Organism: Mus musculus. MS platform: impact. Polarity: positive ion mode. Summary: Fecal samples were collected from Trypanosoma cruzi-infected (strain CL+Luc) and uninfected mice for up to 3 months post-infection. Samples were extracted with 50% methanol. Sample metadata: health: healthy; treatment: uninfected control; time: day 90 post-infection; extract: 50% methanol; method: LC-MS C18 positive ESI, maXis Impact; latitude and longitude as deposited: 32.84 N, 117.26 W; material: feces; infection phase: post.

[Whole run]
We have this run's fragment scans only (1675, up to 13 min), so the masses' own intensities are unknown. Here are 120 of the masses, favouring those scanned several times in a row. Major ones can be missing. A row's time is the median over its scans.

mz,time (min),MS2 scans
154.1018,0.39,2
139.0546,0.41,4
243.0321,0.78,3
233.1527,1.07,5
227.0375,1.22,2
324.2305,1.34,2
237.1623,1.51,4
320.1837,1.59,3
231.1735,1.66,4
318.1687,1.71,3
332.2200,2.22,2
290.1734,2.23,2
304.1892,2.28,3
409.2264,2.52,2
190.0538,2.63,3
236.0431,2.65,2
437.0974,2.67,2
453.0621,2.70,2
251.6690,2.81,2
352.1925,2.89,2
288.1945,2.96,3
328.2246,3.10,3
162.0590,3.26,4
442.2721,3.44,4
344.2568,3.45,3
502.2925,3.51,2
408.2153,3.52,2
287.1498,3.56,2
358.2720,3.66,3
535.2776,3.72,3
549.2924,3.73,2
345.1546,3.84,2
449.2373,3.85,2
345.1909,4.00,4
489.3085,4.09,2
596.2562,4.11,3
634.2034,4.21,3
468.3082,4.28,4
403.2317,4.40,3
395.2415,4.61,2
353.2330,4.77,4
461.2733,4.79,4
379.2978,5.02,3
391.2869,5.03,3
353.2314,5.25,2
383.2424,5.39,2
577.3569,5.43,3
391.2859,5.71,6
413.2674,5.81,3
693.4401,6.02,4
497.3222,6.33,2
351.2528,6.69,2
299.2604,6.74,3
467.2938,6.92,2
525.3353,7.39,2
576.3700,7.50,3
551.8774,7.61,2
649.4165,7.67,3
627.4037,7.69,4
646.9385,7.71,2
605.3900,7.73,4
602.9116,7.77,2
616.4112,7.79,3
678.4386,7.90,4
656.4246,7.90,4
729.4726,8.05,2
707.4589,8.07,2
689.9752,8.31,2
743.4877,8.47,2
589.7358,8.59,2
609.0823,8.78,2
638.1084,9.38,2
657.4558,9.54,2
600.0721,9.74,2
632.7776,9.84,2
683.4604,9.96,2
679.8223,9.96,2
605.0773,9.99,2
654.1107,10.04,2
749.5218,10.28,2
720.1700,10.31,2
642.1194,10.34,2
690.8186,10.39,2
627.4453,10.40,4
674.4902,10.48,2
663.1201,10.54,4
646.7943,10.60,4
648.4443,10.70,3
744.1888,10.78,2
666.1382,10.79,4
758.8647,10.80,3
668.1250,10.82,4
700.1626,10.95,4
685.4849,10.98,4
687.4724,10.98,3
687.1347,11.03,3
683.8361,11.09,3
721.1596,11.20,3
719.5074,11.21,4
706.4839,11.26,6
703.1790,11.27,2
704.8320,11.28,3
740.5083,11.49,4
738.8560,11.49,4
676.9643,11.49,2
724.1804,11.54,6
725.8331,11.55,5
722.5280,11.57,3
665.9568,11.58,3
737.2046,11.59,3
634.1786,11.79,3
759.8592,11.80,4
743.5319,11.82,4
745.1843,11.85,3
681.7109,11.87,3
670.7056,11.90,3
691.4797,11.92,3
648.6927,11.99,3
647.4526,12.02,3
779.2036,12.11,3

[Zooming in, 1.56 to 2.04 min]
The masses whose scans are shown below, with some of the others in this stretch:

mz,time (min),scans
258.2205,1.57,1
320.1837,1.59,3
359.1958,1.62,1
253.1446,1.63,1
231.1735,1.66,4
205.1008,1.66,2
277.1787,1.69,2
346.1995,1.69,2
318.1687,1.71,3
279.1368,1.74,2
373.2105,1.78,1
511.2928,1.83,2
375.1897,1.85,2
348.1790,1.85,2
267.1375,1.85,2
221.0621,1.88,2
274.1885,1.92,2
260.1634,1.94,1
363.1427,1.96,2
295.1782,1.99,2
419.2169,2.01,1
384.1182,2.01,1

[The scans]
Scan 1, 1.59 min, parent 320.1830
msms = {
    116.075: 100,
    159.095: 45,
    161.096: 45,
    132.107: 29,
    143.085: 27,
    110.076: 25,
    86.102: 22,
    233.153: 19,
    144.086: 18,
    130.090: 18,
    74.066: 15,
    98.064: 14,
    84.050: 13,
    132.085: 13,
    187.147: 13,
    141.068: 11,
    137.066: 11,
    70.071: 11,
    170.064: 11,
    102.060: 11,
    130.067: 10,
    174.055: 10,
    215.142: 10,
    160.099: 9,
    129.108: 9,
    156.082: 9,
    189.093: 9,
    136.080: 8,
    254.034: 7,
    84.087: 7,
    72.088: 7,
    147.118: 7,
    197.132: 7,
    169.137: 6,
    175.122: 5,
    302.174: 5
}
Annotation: Candidate ion formulas, none certain: C15H31NO2PS+, score 0.15.

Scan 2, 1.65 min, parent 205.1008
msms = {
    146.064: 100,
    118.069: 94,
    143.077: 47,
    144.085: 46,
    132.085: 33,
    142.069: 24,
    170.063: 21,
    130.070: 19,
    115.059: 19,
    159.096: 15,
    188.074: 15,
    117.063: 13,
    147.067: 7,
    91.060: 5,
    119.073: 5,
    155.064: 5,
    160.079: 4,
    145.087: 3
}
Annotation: C11H13N2O2+; most likely C11H12N2O2 as [M+H]+. No structure assigned. Some main peaks are unassigned, so the spectrum may be mixed.

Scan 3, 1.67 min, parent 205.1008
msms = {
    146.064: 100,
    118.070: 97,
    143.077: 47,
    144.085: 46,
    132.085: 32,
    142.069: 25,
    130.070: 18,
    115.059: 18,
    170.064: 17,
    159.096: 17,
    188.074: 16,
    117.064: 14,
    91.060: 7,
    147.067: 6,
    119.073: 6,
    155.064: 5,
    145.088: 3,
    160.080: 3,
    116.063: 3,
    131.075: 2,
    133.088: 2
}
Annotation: C11H13N2O2+; most likely C11H12N2O2 as [M+H]+. No structure assigned. Some main peaks are unassigned, so the spectrum may be mixed.

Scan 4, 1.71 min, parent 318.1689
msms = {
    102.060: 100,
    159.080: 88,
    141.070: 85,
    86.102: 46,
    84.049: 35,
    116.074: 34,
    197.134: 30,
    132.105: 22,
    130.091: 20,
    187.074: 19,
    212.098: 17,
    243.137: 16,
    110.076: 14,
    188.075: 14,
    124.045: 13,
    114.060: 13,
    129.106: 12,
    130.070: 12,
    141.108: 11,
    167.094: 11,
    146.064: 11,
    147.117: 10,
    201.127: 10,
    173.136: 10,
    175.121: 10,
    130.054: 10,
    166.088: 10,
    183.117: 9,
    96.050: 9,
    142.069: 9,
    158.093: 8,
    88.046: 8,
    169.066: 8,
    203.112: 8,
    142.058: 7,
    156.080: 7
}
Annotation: Ion formula probably C13H24N3O6+. A better scan would help confirm this. Some main peaks are unassigned, so the spectrum may be mixed.

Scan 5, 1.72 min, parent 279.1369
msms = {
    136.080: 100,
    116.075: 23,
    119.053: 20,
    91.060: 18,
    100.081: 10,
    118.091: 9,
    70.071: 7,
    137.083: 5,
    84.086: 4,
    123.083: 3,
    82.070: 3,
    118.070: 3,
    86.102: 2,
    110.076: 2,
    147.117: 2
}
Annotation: Ion formula probably C14H19N2O4+. A better scan would help confirm this. Some main peaks are unassigned, so the spectrum may be mixed.

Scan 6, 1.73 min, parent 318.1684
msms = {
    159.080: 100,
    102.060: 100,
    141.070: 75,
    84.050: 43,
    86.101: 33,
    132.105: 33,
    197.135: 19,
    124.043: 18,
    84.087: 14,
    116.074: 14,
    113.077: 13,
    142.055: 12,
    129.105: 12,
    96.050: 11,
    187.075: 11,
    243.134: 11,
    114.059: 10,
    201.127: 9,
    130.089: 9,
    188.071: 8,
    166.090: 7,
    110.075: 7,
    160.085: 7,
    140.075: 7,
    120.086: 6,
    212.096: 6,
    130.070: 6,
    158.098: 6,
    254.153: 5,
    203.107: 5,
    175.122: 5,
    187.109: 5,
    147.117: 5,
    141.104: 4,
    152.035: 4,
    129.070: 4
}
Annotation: Ion formula probably C13H24N3O6+. A better scan would help confirm this. Some main peaks are unassigned, so the spectrum may be mixed.

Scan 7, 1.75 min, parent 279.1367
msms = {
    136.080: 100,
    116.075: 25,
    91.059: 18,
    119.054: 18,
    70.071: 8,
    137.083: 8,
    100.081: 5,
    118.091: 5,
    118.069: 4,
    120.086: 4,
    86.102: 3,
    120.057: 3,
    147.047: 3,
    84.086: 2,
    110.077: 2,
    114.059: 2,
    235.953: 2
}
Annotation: Ion formula probably C14H19N2O4+. A better scan would help confirm this. Some main peaks are unassigned, so the spectrum may be mixed.

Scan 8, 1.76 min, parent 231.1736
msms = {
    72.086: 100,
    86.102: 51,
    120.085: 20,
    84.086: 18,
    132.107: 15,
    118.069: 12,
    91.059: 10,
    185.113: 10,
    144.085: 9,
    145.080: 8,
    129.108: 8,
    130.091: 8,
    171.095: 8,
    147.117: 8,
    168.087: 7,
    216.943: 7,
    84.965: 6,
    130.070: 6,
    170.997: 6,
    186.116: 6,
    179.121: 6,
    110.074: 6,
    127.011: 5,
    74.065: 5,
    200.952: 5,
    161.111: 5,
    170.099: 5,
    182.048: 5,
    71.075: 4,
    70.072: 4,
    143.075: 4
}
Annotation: Ion formula probably C11H23N2O3+. A better scan would help confirm this. Some main peaks are unassigned, so the spectrum may be mixed.

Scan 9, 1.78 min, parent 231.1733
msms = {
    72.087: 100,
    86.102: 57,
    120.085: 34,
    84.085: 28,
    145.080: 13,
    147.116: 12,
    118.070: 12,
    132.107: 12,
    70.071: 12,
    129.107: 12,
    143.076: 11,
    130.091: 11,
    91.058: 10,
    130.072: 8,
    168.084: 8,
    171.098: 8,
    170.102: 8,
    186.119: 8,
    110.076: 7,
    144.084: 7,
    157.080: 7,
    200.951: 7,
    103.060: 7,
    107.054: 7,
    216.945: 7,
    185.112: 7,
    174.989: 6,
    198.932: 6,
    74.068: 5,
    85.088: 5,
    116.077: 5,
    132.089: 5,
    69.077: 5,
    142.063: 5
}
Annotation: Ion formula probably C11H23N2O3+. A better scan would help confirm this. Some main peaks are unassigned, so the spectrum may be mixed.

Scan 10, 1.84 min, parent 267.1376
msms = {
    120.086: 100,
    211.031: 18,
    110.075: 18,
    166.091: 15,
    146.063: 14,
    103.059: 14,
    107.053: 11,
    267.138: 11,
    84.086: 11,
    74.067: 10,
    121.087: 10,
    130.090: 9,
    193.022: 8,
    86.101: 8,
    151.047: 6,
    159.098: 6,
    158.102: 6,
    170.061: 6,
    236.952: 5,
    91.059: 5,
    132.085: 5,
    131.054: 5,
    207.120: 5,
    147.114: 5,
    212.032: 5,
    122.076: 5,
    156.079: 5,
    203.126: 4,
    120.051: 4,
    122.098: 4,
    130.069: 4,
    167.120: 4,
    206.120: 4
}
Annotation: Ion formula probably C13H19N2O4+. A better scan would help confirm this. Some main peaks are unassigned, so the spectrum may be mixed.

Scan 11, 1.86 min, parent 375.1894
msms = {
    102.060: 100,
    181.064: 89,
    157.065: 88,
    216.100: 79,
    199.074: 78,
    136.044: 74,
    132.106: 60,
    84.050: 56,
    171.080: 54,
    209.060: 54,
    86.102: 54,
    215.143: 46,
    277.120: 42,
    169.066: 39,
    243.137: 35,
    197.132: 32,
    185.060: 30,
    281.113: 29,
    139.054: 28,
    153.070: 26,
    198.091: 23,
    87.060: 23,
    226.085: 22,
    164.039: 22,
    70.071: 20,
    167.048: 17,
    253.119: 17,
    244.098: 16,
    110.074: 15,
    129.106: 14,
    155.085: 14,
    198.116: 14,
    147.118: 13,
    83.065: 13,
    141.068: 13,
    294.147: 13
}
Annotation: C15H27N4O7+; most likely C15H26N4O7 as [M+H]+. No structure assigned.
Possible structures for C15H26N4O7 [M+H]+ (probability): 0.13 Asn-Glu-Leu, CC(C)CC(NC(=O)C(CCC(=O)O)NC(=O)C(N)CC(N)=O)C(=O)O | 0.09 Asn-Glu-Ile, CCC(C)C(NC(=O)C(CCC(=O)O)NC(=O)C(N)CC(N)=O)C(=O)O | 0.78 not listed
Fragment ions: m/z 139.054 C11H7+ | m/z 141.068 C6H9N2O2+ | m/z 147.118 C11H15+ | m/z 153.070 C12H9+ | m/z 155.085 C12H11+ | m/z 157.065 C11H9O+ | m/z 169.066 C12H9O+ | m/z 185.060 C12H9O2+ | m/z 199.074 C8H11N2O4+ (loss of C7H16N2O3) | m/z 216.100 C8H14N3O4+ (loss of C7H13NO3) | m/z 243.137 C11H19N2O4+ (loss of C4H8N2O3) | m/z 244.098 C14H14NO3+ | m/z 253.119 C12H17N2O4+ (loss of C3H10N2O3) | m/z 277.120 C14H17N2O4+ | m/z 294.147 C14H20N3O4+

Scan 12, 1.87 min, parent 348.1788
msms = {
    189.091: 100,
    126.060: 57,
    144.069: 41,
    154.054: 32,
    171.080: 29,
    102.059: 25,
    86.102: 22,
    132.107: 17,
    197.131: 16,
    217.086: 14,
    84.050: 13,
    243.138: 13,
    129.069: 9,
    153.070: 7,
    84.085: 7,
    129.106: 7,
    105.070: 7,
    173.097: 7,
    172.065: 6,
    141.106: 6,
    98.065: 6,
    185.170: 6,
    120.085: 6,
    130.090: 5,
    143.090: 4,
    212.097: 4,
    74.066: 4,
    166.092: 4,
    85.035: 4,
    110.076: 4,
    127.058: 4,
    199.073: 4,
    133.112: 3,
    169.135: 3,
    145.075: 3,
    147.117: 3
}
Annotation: C14H26N3O7+; most likely C14H25N3O7 as [M+H]+. No structure assigned.
Possible structures for C14H25N3O7 [M+H]+ (probability): 0.12 Ser-Glu-Leu, CC(C)CC(NC(=O)C(CCC(=O)O)NC(=O)C(N)CO)C(=O)O | 0.10 Ser-Glu-Ile, CCC(C)C(NC(=O)C(CCC(=O)O)NC(=O)C(N)CO)C(=O)O | 0.78 not listed
Fragment ions: m/z 105.070 C8H9+ | m/z 153.070 C12H9+ | m/z 173.097 C12H13O+ | m/z 197.131 C10H17N2O2+ (loss of C4H9NO5) | m/z 217.086 C13H13O3+

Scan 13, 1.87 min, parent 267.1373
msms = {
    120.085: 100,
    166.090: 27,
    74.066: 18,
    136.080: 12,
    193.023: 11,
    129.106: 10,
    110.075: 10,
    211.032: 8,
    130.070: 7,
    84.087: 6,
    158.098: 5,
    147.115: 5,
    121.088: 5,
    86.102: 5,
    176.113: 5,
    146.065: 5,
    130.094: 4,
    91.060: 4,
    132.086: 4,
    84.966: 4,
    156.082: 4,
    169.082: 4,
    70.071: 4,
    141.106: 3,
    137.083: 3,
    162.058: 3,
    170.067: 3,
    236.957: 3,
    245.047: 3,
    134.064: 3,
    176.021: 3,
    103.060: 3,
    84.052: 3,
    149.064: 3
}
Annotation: Ion formula probably C13H19N2O4+. A better scan would help confirm this. Some main peaks are unassigned, so the spectrum may be mixed.

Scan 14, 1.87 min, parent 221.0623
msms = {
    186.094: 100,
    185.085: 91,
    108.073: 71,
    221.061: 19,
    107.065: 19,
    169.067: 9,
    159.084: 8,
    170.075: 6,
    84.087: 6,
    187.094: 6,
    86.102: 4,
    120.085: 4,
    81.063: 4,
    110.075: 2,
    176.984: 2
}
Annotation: Ion formula probably C9H15Cl2N2+. A better scan would help confirm this.
Fragment ions: m/z 170.075 C9H13ClN+ (loss of H2ClN) | m/z 185.085 C9H14ClN2+ (loss of HCl) | m/z 221.061 precursor

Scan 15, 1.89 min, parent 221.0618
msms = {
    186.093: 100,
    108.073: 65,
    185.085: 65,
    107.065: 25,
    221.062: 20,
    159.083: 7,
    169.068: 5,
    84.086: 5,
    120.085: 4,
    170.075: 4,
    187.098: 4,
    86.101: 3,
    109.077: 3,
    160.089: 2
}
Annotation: Ion formula probably C9H15Cl2N2+. A better scan would help confirm this.
Fragment ions: m/z 185.085 C9H14ClN2+ (loss of HCl) | m/z 221.062 precursor

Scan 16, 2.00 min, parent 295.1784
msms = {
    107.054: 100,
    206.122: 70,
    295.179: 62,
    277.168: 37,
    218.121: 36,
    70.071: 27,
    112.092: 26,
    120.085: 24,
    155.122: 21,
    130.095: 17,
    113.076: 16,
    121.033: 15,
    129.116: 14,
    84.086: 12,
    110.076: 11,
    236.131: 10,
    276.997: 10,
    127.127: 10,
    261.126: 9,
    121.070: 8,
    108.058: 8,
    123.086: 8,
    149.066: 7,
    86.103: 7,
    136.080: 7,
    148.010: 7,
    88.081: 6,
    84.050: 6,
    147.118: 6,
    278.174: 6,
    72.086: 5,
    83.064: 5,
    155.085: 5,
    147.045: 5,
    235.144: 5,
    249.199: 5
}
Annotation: Neutral losses: H2O to 277.168.

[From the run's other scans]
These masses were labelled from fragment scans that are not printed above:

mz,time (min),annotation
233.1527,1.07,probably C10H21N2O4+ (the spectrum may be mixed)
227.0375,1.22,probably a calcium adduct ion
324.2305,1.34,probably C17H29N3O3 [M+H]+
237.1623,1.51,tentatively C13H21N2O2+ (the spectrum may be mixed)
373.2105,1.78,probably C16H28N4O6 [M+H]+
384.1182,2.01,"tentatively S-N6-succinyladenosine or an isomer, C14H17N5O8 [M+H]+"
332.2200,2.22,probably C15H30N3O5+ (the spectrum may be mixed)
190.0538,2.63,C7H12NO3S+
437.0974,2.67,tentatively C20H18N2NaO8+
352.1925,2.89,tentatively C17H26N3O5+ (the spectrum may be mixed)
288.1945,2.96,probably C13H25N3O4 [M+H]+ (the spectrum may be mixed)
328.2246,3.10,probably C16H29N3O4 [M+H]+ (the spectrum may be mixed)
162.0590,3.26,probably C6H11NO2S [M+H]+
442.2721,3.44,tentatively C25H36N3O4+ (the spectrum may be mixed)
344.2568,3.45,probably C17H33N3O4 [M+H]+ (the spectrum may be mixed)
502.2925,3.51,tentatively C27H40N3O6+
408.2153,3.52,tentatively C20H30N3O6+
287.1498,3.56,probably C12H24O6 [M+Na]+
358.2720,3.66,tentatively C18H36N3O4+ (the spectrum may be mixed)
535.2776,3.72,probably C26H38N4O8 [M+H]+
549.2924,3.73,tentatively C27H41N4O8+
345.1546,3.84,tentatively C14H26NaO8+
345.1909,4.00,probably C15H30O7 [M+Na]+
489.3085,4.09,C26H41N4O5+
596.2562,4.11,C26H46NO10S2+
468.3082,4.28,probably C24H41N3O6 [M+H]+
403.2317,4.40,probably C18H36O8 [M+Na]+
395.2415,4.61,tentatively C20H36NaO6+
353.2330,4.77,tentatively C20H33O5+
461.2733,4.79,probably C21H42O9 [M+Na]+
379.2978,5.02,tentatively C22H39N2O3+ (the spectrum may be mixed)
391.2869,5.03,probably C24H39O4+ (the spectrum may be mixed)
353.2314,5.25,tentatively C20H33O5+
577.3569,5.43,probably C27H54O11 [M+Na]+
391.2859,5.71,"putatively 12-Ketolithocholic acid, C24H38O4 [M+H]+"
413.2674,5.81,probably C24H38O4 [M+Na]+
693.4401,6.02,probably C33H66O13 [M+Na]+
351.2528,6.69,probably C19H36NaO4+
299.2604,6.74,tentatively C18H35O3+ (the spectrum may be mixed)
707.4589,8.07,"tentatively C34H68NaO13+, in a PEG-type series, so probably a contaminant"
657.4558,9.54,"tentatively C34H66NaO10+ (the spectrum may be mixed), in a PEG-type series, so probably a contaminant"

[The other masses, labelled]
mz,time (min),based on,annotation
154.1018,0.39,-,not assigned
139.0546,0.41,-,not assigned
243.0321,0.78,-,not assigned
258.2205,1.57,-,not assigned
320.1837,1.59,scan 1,not assigned
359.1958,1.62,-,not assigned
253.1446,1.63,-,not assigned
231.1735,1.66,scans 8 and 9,tentatively C11H23N2O3+ (the spectrum may be mixed)
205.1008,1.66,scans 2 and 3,probably C11H12N2O2 [M+H]+ (the spectrum may be mixed)
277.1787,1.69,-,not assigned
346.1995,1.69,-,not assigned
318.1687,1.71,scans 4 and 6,tentatively C13H24N3O6+ (the spectrum may be mixed)
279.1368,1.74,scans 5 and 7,tentatively C14H19N2O4+ (the spectrum may be mixed)
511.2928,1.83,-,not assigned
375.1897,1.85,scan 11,probably C15H26N4O7 [M+H]+
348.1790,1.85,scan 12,probably C14H25N3O7 [M+H]+
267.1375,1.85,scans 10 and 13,tentatively C13H19N2O4+ (the spectrum may be mixed)
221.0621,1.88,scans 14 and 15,tentatively C9H15Cl2N2+
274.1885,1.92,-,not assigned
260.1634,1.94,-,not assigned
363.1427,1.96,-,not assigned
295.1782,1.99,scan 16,not assigned
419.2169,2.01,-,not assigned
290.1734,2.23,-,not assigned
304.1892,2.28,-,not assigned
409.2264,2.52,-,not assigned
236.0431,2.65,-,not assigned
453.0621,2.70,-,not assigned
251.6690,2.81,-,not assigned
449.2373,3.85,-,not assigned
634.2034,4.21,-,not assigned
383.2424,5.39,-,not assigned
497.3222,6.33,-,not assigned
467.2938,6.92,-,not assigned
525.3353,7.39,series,"probably a PEG-type polymer or detergent, in a series 44.026 Da apart in neutral mass"
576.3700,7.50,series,"probably a PEG-type polymer or detergent, in a series 44.026 Da apart in neutral mass"
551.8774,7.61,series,"probably a PEG-type polymer or detergent, in a series 44.026 Da apart in neutral mass"
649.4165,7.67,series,"probably a PEG-type polymer or detergent, in a series 44.026 Da apart in neutral mass"
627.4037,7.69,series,"probably a PEG-type polymer or detergent, in a series 44.026 Da apart in neutral mass"
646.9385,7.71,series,"probably a PEG-type polymer or detergent, in a series 44.026 Da apart in neutral mass"
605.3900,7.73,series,"probably a PEG-type polymer or detergent, in a series 44.026 Da apart in neutral mass"
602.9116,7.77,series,"probably a PEG-type polymer or detergent, in a series 44.026 Da apart in neutral mass"
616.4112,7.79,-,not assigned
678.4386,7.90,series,"probably a PEG-type polymer or detergent, in a series 44.026 Da apart in neutral mass"
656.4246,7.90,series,"probably a PEG-type polymer or detergent, in a series 44.026 Da apart in neutral mass"
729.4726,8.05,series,"probably a PEG-type polymer or detergent, in a series 44.026 Da apart in neutral mass"
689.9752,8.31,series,"probably a PEG-type polymer or detergent, in a series 44.026 Da apart in neutral mass"
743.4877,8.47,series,"probably a PEG-type polymer or detergent, in a series 44.026 Da apart in neutral mass"
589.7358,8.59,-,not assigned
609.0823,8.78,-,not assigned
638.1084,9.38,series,"probably a PEG-type polymer or detergent, in a series 44.026 Da apart in neutral mass"
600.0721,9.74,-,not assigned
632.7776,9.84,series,"probably a PEG-type polymer or detergent, in a series 44.026 Da apart in neutral mass"
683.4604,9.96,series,"probably a PEG-type polymer or detergent, in a series 44.026 Da apart in neutral mass"
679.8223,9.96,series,"probably a PEG-type polymer or detergent, in a series 44.026 Da apart in neutral mass"
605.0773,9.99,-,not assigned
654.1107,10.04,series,"probably a PEG-type polymer or detergent, in a series 44.026 Da apart in neutral mass"
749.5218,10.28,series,"probably a PEG-type polymer or detergent, in a series 44.026 Da apart in neutral mass"
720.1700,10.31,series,"probably a PEG-type polymer or detergent, in a series 44.026 Da apart in neutral mass"
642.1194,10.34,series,"probably a PEG-type polymer or detergent, in a series 44.026 Da apart in neutral mass"
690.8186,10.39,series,"probably a PEG-type polymer or detergent, in a series 44.026 Da apart in neutral mass"
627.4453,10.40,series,"probably a PEG-type polymer or detergent, in a series 44.026 Da apart in neutral mass"
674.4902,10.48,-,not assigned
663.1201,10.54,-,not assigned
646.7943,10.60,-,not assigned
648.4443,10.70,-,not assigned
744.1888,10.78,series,"probably a PEG-type polymer or detergent, in a series 44.026 Da apart in neutral mass"
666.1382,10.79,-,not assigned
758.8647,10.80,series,"probably a PEG-type polymer or detergent, in a series 44.026 Da apart in neutral mass"
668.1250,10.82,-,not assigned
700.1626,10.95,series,"probably a PEG-type polymer or detergent, in a series 44.026 Da apart in neutral mass"
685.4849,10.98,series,"probably a PEG-type polymer or detergent, in a series 44.026 Da apart in neutral mass"
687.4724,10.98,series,"probably a PEG-type polymer or detergent, in a series 44.026 Da apart in neutral mass"
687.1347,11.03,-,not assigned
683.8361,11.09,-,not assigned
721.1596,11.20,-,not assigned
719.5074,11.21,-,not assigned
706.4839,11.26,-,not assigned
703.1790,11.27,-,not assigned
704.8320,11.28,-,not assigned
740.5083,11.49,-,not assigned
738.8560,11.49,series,"probably a PEG-type polymer or detergent, in a series 44.026 Da apart in neutral mass"
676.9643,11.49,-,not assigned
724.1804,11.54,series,"probably a PEG-type polymer or detergent, in a series 44.026 Da apart in neutral mass"
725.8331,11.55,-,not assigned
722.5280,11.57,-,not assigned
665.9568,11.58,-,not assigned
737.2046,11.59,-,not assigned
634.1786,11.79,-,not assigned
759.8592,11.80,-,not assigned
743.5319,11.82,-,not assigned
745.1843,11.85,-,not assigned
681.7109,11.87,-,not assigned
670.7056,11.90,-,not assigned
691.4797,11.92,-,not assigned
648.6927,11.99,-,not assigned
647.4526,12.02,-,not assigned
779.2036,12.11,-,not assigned